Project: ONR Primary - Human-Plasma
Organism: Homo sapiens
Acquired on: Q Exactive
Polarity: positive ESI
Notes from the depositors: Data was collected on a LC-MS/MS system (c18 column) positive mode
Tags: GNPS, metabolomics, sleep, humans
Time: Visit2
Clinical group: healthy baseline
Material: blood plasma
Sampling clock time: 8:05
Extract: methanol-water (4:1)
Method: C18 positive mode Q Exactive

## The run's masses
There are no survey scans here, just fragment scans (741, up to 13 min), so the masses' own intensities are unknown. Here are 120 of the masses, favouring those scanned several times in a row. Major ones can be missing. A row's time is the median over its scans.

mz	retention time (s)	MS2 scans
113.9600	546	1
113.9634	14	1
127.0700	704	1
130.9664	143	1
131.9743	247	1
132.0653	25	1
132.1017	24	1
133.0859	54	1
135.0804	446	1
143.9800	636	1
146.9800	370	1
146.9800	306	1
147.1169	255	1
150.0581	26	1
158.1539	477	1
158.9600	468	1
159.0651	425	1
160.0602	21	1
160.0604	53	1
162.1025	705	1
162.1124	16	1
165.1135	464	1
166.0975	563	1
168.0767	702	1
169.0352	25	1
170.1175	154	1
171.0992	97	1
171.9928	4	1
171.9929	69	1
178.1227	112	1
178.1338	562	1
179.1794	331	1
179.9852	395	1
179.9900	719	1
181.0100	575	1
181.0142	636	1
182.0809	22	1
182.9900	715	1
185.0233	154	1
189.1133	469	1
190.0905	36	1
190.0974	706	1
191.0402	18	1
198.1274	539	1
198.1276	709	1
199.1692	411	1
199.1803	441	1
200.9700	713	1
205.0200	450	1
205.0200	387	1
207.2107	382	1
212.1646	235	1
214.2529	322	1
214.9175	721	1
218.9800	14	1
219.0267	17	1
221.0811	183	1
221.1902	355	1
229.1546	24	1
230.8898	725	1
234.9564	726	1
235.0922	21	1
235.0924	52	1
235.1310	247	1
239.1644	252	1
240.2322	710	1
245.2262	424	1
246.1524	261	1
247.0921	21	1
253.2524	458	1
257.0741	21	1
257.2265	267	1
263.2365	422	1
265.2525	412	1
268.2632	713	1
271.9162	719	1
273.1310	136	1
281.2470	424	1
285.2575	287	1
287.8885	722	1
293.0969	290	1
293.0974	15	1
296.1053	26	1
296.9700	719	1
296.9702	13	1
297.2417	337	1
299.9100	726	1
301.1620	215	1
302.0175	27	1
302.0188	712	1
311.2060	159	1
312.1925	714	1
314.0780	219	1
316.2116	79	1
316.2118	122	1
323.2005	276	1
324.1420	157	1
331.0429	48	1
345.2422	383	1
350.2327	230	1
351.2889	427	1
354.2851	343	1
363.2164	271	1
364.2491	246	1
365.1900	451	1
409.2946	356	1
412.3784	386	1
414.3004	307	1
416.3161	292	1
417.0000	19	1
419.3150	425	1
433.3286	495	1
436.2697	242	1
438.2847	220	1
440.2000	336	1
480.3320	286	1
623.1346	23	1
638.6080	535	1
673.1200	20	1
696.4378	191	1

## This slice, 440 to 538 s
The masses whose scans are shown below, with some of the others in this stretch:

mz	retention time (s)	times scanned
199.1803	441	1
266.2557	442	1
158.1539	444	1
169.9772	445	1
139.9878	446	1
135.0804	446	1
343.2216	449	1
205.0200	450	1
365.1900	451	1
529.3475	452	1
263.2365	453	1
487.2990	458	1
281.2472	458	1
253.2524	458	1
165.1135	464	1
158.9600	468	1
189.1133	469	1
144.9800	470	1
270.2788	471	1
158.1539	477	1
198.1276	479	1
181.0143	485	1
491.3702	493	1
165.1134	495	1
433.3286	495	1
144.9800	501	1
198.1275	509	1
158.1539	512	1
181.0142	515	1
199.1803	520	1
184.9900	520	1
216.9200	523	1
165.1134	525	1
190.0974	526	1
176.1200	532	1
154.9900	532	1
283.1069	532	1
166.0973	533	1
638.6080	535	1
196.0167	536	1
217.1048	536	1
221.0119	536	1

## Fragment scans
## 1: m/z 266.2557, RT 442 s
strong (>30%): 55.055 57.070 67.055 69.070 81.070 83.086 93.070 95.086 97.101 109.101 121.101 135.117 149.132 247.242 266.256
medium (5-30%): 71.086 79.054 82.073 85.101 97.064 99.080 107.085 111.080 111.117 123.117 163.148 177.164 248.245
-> Probably FA 18:1, C18H34O2, as [M+H-H2O]+. What was isolated is the M+1 isotope of that ion.

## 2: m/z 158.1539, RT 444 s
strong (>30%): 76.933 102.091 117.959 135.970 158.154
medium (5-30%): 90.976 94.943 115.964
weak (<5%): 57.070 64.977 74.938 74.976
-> Likely formula C9H19NO ([M+H]+, ion C9H20NO+).

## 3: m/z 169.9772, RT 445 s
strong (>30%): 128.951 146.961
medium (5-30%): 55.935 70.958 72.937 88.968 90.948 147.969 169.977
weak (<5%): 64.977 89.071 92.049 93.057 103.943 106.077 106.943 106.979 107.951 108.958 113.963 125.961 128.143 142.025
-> Likely inorganic or metal-containing ion.

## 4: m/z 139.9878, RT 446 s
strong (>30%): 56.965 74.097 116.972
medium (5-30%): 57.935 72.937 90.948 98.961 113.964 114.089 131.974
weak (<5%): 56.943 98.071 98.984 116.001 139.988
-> Likely inorganic or metal-containing ion.

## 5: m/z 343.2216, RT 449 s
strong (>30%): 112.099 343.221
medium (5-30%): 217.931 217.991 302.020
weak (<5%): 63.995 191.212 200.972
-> Likely formula C17H30N2O5 ([M+H]+, ion C17H31N2O5+). Likely class: Carboxylic acids and derivatives. A better scan would help confirm this.

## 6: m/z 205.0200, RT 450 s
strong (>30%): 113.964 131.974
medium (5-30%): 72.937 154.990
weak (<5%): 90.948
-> Likely inorganic or metal-containing ion.

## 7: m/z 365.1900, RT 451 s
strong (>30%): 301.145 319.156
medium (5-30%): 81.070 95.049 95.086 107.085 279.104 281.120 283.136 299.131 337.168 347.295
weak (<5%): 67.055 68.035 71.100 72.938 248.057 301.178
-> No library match. Formula: undetermined. By mass alone: 107.085 C8H11+, 95.086 C7H11+, 95.049 C6H7O+, 81.070 C6H9+.

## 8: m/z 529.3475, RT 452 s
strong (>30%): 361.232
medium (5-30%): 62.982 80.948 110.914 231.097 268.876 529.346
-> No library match. Candidate ion formulas, none certain: C27H49N2O8+, score 0.24.

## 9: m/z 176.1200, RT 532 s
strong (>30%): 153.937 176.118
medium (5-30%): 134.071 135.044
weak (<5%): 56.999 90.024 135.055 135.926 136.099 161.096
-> Likely inorganic or metal-containing ion. A better scan would help confirm this.

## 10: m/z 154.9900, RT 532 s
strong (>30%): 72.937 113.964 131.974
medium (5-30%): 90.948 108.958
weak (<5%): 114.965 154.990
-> Likely inorganic or metal-containing ion.

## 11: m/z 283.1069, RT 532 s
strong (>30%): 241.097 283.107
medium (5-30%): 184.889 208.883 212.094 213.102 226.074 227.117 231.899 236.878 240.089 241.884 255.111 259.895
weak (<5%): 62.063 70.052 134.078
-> Likely formula C16H14N2O3 ([M+H]+, ion C16H15N2O3+).
Peaks: 283.107 C16H15N2O3+ (precursor); 241.097 C14H13N2O2+; 227.117 C14H15N2O+; 226.074 C13H10N2O2+•; 213.102 C13H13N2O+

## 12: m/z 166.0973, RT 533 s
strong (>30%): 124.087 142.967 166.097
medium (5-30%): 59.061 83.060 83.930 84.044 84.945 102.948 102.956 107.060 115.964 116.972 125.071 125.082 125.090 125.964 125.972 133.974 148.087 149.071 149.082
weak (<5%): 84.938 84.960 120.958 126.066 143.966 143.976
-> Likely formula C8H11N3O ([M+H]+, ion C8H12N3O+).
Peaks: 166.097 C8H12N3O+ (precursor); 149.071 C8H9N2O+; 148.087 C8H10N3+; 125.071 C6H9N2O+; 124.087 C6H10N3+; 107.060 C6H7N2+; 84.044 C4H6NO+; 83.060 C4H7N2+; 59.061 C2H7N2+

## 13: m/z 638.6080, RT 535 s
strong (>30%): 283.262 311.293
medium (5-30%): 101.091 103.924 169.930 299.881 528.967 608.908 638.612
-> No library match. Candidate ion formulas, none certain: C40H80NO4+, score 0.83. If C40H80NO4+: fragments: 311.293 C20H39O2+, 283.262 C18H35O2+.

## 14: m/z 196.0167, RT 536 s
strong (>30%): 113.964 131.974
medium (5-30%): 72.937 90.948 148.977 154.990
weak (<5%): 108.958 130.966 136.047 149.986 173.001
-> Likely inorganic or metal-containing ion.

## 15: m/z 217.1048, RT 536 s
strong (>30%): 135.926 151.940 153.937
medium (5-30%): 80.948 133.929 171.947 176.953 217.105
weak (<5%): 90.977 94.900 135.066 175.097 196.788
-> Likely inorganic or metal-containing ion.

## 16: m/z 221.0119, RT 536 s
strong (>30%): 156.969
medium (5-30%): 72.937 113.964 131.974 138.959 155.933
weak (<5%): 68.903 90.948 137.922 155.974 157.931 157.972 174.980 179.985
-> Likely inorganic or metal-containing ion.

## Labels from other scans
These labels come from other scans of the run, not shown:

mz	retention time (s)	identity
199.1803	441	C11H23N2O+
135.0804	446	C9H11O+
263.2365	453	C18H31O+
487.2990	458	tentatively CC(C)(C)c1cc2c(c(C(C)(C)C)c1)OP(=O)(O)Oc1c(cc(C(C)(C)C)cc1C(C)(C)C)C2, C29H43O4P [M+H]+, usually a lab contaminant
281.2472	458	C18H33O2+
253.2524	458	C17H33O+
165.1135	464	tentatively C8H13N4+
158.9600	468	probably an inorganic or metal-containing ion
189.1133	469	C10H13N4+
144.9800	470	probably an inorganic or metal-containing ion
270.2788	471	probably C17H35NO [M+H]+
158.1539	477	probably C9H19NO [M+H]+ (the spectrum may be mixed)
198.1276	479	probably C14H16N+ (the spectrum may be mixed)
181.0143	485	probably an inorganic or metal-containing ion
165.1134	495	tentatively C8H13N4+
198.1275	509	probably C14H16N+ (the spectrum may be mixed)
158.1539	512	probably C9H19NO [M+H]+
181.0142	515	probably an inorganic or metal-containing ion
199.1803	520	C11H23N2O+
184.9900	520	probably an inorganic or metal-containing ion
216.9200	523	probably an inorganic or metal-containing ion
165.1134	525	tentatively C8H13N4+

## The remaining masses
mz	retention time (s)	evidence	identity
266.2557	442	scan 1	perhaps an isotope peak of C18H33O+
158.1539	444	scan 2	probably C9H19NO [M+H]+
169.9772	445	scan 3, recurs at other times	probably an inorganic or metal-containing ion (perhaps background, or a peak's tail)
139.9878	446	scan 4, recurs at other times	probably an inorganic or metal-containing ion (perhaps background, or a peak's tail)
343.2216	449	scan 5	probably C17H30N2O5 [M+H]+
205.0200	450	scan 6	probably an inorganic or metal-containing ion
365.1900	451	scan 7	unknown
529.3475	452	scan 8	unknown
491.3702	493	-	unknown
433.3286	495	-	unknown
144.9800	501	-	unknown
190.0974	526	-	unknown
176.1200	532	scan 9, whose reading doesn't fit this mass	unknown
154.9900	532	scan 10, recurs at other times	probably an inorganic or metal-containing ion (perhaps background, or a peak's tail)
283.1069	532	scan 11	probably C16H14N2O3 [M+H]+
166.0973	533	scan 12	probably C8H11N3O [M+H]+
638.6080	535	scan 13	unknown
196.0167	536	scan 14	probably an inorganic or metal-containing ion
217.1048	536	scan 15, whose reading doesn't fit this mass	unknown
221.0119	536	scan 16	probably an inorganic or metal-containing ion